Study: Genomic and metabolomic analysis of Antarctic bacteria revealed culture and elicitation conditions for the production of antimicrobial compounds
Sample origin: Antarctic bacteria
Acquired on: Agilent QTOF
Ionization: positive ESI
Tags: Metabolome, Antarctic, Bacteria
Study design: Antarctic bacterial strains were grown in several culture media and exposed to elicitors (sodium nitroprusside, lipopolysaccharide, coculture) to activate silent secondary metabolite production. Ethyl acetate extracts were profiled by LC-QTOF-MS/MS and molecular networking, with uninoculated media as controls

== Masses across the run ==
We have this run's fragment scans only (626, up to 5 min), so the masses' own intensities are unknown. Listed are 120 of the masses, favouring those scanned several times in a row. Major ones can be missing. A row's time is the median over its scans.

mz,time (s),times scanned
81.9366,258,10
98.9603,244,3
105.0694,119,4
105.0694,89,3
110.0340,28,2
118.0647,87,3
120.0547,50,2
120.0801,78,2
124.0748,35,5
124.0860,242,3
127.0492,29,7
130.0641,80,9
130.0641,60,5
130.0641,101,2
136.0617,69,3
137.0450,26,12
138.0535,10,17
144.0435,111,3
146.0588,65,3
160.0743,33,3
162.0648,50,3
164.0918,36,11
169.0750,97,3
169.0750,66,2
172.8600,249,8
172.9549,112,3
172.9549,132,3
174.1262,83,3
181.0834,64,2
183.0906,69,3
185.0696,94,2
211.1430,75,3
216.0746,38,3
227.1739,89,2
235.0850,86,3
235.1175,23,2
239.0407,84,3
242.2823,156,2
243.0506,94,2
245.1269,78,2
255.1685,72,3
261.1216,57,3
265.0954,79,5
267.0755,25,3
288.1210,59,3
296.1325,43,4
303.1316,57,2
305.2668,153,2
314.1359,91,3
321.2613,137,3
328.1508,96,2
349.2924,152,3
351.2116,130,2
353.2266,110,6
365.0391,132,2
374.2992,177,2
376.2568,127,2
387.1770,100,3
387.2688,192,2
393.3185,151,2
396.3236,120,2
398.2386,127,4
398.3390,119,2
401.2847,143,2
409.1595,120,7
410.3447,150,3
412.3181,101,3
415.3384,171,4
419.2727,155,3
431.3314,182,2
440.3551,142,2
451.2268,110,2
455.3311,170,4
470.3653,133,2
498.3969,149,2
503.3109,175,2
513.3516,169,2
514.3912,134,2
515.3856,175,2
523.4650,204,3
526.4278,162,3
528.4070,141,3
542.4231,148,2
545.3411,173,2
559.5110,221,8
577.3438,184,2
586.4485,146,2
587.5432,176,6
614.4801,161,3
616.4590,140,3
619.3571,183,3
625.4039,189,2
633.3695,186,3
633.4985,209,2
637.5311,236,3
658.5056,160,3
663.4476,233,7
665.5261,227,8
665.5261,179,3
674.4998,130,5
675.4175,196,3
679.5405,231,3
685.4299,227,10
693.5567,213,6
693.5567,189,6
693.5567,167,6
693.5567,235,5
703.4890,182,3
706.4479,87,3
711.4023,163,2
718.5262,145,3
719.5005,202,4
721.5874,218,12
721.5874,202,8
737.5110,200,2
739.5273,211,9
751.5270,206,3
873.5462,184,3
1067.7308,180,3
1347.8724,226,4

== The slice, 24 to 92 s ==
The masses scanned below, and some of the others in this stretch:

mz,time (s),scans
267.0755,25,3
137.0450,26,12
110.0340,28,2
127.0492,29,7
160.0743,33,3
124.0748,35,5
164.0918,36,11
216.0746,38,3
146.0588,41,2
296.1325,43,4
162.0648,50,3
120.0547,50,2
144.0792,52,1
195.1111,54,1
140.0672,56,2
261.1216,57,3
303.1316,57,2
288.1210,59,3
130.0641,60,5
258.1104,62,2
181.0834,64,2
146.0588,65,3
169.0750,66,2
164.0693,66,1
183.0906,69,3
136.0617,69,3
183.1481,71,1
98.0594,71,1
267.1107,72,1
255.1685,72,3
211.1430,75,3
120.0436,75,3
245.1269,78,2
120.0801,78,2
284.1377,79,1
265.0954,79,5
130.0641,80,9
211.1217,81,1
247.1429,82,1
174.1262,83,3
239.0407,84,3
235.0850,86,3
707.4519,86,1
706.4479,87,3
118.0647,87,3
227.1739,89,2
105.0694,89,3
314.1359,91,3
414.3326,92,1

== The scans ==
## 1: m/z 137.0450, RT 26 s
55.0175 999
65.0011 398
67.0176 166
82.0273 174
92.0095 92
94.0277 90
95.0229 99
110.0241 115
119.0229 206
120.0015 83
Ion C5H5N4O+, likely [M+H]+ of C5H4N4O; structure open. Estimated probability 0.95.
Peak formulas, by exact mass:
- 55.0175 = C3H3O+ loss of C2H2N4
- 95.0229 = C4H3N2O+ loss of CH2N2

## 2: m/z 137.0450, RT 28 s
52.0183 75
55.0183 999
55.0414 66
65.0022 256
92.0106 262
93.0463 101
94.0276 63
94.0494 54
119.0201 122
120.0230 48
Ion C5H5N4O+, likely [M+H]+ of C5H4N4O; structure open. Estimated probability 0.96.
Peak formulas, by exact mass:
- 52.0183 = C3H2N+ loss of C2H3N3O
- 55.0183 = C3H3O+ loss of C2H2N4

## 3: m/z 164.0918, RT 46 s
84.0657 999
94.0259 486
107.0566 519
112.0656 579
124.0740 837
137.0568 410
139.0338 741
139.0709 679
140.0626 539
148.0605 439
Ion formula C7H10N5+; adduct and structure open. This scan alone may not settle the call.

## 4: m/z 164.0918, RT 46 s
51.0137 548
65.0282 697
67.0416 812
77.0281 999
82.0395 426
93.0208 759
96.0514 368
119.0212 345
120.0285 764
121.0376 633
Ion formula C7H10N5+; adduct and structure open. This scan alone may not settle the call. Some main peaks are unassigned, so the spectrum may be mixed.

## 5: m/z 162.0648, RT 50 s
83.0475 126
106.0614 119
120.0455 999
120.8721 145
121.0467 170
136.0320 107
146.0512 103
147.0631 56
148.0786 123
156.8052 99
Tentative formulas, best first: C8H8N3O+ 0.37.

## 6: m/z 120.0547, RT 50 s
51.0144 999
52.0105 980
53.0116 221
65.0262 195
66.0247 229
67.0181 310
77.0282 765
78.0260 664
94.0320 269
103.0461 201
Ion formula C6H6N3+; adduct and structure open. This scan alone may not settle the call. Some main peaks are unassigned, so the spectrum may be mixed.

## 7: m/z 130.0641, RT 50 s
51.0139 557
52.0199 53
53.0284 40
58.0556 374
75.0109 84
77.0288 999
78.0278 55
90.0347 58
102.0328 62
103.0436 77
Ion formula C9H8N+; adduct and structure open. This scan alone may not settle the call. Some main peaks are unassigned, so the spectrum may be mixed.

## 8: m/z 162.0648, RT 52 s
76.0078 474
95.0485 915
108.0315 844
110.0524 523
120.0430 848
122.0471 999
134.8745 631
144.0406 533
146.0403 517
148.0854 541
Ion formula probably C8H8N3O+. This scan alone may not settle the call.

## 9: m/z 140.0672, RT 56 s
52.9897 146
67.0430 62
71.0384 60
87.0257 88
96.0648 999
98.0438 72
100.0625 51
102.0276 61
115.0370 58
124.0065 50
Ion formula probably C5H11NNaO2+. This scan alone may not settle the call.

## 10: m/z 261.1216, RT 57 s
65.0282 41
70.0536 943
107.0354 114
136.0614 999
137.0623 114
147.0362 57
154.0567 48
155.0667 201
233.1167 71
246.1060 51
Tentatively cyclo(tyrosyl-prolyl), O=C1NC(Cc2ccc(O)cc2)C(=O)N2CCCC12 or a related isomer (C14H16N2O3, [M+H]+). This scan alone may not settle the call. Estimated probability 0.53.

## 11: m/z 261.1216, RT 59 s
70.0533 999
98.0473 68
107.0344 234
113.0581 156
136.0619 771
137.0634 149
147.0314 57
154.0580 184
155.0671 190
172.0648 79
Tentatively cyclo(tyrosyl-prolyl), O=C1NC(Cc2ccc(O)cc2)C(=O)N2CCCC12 or a related isomer (C14H16N2O3, [M+H]+). This scan alone may not settle the call. Estimated probability 0.53.
Peak formulas, by exact mass:
- 113.0581 = C6H9O2+

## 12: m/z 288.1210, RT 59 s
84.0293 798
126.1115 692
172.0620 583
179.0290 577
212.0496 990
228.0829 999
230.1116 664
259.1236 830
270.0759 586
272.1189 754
Unassigned.

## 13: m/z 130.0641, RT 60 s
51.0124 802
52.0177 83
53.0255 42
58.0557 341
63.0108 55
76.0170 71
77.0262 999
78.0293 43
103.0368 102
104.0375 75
Ion formula C9H8N+; adduct and structure open. This scan alone may not settle the call. Some main peaks are unassigned, so the spectrum may be mixed.

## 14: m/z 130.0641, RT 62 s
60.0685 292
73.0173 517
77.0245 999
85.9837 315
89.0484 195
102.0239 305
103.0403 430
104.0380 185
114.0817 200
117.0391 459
Ion formula C9H8N+; adduct and structure open. This scan alone may not settle the call.

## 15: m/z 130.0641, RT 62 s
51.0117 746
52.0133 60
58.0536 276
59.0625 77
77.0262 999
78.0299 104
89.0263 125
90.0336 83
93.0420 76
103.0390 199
Ion formula probably C9H8N+. Estimated probability 0.53.
Structure candidates for C9H7N [M+H]+, most likely first:
- Quinoline, c1ccc2ncccc2c1 0.22
- not listed 0.78
Peak formulas, by exact mass:
- 90.0336 = C6H4N+ loss of C3H4

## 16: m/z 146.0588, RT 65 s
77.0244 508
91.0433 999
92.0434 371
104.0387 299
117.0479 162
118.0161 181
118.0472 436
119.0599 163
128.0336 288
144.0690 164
Ion formula probably C9H8NO+. This scan alone may not settle the call.

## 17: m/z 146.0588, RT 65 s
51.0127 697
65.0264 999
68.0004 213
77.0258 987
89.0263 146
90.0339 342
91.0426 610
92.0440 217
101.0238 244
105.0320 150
Ion formula probably C9H8NO+. This scan alone may not settle the call. Estimated probability 0.85.
Peak formulas, by exact mass:
- 90.0339 = C6H4N+ loss of C3H4O
- 105.0320 = C7H5O+ loss of C2H3N

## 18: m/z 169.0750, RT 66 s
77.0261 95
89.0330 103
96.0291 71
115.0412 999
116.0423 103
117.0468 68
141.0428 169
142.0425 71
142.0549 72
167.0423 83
Ion C11H9N2+, likely [M+H]+ of C11H8N2; structure open. Estimated probability 0.91.
Structure candidates for C11H8N2 [M+H]+, most likely first:
- Norharman, c1ccc2c(c1)[nH]c1cnccc12 0.36
- 5-Carboline, c1ccc2c(c1)[nH]c1ccncc12 0.05
- Carboline, c1ccc2c(c1)[nH]c1ncccc12 0.04
- N#CC1C2=CC=NC2=CC2=CCC21 0.03
- not listed 0.52
Peak formulas, by exact mass:
- 141.0428 = C9H5N2+ loss of C2H4

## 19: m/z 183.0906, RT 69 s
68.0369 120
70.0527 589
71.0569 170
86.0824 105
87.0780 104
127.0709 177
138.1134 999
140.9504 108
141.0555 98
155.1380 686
Ion formula C12H11N2+; adduct and structure open. This scan alone may not settle the call.

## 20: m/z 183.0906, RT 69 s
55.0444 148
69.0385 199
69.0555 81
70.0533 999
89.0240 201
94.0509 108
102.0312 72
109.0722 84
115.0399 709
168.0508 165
Tentatively Harman, Cc1nccc2c1[nH]c1ccccc12 (C12H10N2, [M+H]+). This scan alone may not settle the call. Estimated probability 0.53.
Structure candidates for C12H10N2 [M+H]+, most likely first:
- Harman, Cc1nccc2c1[nH]c1ccccc12 0.53
- Marinoquinoline J, Cn1cc2nccc-2c2ccccc21 0.08
- Marinoquinoline A, Cc1nc2ccccc2c2cc[nH]c12 0.06
- Cc1[nH]ccc2c3ccccc3nc1-2 (in silico) 0.03
- not listed 0.30

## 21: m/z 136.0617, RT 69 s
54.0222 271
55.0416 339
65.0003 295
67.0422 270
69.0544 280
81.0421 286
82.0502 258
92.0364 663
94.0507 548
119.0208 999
Ion formula probably C5H6N5+. Some main peaks are unassigned, so the spectrum may be mixed.

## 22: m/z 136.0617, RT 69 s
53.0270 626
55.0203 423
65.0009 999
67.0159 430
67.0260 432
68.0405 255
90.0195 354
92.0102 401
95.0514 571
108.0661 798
Ion formula probably C5H6N5+. Some main peaks are unassigned, so the spectrum may be mixed.

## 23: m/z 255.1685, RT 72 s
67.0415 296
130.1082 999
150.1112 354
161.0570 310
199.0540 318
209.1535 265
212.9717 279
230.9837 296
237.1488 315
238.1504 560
Ion formula C13H23N2O3+; adduct and structure open. This scan alone may not settle the call.

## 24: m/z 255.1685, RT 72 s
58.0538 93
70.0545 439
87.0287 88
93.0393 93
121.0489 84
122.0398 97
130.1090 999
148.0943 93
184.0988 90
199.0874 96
Ion C13H23N2O3+, likely [M+H]+ of C13H22N2O3; structure open. Estimated probability 0.72. Likely class: Carboxylic acids and derivatives. This scan alone may not settle the call.

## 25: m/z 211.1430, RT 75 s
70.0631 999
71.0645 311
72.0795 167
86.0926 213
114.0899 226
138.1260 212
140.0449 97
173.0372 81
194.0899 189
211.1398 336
Tentatively Cyclo(proline-leucine), CC(C)CC1NC(=O)C2CCCN2C1=O or a related isomer (C11H18N2O2, [M+H]+). Some main peaks are unassigned, so the spectrum may be mixed.

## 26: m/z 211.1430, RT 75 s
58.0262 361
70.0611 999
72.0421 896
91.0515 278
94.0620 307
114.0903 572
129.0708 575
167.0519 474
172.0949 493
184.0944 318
Ion formula C11H19N2O2+; adduct and structure open. Some main peaks are unassigned, so the spectrum may be mixed.

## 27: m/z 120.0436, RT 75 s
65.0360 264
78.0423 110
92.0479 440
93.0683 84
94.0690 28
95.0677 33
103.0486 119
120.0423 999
Losses from the precursor: CO to 92.0479.

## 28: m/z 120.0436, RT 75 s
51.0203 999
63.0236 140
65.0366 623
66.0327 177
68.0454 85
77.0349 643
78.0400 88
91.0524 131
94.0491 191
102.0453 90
Ion formula C7H6NO+; adduct and structure open. This scan alone may not settle the call. Some main peaks are unassigned, so the spectrum may be mixed.

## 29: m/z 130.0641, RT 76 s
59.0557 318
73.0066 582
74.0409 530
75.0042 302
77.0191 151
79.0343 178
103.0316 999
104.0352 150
Ion formula probably C9H8N+. This scan alone may not settle the call.

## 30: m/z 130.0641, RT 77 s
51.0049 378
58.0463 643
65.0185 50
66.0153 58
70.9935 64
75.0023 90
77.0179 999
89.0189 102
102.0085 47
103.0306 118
Ion formula C9H8N+; adduct and structure open. This scan alone may not settle the call. Some main peaks are unassigned, so the spectrum may be mixed.

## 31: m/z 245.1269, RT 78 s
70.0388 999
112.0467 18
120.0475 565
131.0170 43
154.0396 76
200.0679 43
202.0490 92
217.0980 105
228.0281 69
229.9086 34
Ion formula probably C14H17N2O2+. This scan alone may not settle the call.

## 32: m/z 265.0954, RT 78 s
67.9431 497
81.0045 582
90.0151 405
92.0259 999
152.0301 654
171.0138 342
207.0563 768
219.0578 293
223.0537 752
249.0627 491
Ion formula probably C16H13N2O2+. This scan alone may not settle the call.

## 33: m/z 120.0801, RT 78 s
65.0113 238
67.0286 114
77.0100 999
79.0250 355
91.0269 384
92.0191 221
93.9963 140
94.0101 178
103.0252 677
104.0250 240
Ion formula probably C8H10N+. This scan alone may not settle the call. Some main peaks are unassigned, so the spectrum may be mixed.

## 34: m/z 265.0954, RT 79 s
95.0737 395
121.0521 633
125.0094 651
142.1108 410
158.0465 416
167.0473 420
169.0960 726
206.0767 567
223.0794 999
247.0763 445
Ion formula probably C16H13N2O2+. This scan alone may not settle the call.

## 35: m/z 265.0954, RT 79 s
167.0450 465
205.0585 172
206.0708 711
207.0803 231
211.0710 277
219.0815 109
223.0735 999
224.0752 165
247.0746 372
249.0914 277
Ion C16H13N2O2+, likely [M+H]+ of C16H12N2O2; structure open. This scan alone may not settle the call. Estimated probability 0.77.
Structure candidates for C16H12N2O2 [M+H]+, most likely first:
- Perlolyrine, OCc1ccc(-c2nccc3c2[nH]c2ccccc23)o1 0.34
- OCc1ccc(-c2nccc3[nH]c4ccccc4c23)o1 0.07
- [2-(9H-pyrido[3,4-b]indol-1-yl)furan-3-yl]methanol, OCc1ccoc1-c1nccc2c1[nH]c1ccccc12 0.05
- not listed 0.54
Peak formulas, by exact mass:
- 207.0803 = C15H11O+ loss of CH2N2O
- 223.0735 = C15H11O2+ loss of CH2N2

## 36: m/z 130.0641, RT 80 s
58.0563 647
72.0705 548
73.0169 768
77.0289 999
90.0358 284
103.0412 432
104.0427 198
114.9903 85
Ion formula C9H8N+; adduct and structure open. This scan alone may not settle the call.

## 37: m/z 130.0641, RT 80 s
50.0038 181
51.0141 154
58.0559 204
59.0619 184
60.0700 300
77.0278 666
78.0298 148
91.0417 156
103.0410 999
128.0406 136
Ion formula C9H8N+; adduct and structure open. This scan alone may not settle the call.

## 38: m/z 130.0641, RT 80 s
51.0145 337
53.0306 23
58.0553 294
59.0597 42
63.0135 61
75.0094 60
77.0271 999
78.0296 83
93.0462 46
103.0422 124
Ion C9H8N+, likely [M+H]+ of C9H7N; structure open. This scan alone may not settle the call. Estimated probability 0.90.
Structure candidates for C9H7N [M+H]+, most likely first:
- Quinoline, c1ccc2ncccc2c1 0.28
- Isoquinoline, c1ccc2cnccc2c1 0.05
- not listed 0.67

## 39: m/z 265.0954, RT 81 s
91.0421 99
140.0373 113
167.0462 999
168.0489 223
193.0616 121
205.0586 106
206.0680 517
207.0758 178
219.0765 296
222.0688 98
Ion formula probably C16H13N2O2+. This scan alone may not settle the call. Some main peaks are unassigned, so the spectrum may be mixed.

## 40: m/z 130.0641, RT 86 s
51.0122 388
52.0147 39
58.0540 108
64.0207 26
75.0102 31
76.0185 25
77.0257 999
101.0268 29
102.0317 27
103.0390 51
Ion C9H8N+, likely [M+H]+ of C9H7N; structure open. This scan alone may not settle the call. Estimated probability 0.90.
Structure candidates for C9H7N [M+H]+, most likely first:
- Quinoline, c1ccc2ncccc2c1 0.28
- Isoquinoline, c1ccc2cnccc2c1 0.05
- not listed 0.67

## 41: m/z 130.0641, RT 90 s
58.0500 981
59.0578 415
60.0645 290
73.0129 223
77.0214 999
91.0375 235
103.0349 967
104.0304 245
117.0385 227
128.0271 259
Ion formula probably C9H8N+. This scan alone may not settle the call. Some main peaks are unassigned, so the spectrum may be mixed.

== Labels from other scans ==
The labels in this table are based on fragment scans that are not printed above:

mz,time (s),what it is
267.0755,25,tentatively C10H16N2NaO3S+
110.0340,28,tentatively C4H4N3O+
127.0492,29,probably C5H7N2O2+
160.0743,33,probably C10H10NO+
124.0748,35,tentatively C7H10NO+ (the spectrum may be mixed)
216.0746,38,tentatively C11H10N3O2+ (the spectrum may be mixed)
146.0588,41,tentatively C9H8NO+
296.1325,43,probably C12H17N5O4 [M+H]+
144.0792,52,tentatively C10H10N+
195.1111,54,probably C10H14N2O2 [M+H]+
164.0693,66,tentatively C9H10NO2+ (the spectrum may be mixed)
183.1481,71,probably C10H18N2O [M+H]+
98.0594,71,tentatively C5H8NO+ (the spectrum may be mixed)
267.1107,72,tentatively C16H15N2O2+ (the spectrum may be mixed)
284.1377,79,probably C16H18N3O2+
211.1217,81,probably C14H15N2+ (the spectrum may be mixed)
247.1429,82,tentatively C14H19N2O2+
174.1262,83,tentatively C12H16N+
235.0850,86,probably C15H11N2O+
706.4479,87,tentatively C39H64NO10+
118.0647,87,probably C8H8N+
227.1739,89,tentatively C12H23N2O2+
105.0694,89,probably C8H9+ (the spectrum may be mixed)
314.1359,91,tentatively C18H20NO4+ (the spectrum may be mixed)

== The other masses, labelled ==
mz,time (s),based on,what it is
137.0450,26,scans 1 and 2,probably C5H4N4O [M+H]+
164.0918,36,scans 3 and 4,probably C7H10N5+
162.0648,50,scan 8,tentatively C8H8N3O+
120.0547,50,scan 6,probably C6H6N3+ (the spectrum may be mixed)
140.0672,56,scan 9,tentatively C5H11NNaO2+
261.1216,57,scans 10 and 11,"tentatively cyclo(tyrosyl-prolyl) or an isomer, C14H16N2O3 [M+H]+"
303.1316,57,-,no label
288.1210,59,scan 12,no label
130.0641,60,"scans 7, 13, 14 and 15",probably C9H8N+ (the spectrum may be mixed)
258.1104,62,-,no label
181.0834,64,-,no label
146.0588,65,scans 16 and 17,tentatively C9H8NO+
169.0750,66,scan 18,probably C11H8N2 [M+H]+
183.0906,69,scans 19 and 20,"tentatively Harman, C12H10N2 [M+H]+"
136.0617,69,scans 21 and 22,tentatively C5H6N5+ (the spectrum may be mixed)
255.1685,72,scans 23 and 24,probably C13H22N2O3 [M+H]+
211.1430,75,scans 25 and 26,"tentatively Cyclo(proline-leucine) or an isomer, C11H18N2O2 [M+H]+ (the spectrum may be mixed)"
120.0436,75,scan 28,probably C7H6NO+ (the spectrum may be mixed)
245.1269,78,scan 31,tentatively C14H17N2O2+
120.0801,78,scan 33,tentatively C8H10N+ (the spectrum may be mixed)
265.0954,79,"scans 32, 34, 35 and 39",probably C16H12N2O2 [M+H]+
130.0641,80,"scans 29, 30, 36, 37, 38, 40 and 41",probably C9H7N [M+H]+
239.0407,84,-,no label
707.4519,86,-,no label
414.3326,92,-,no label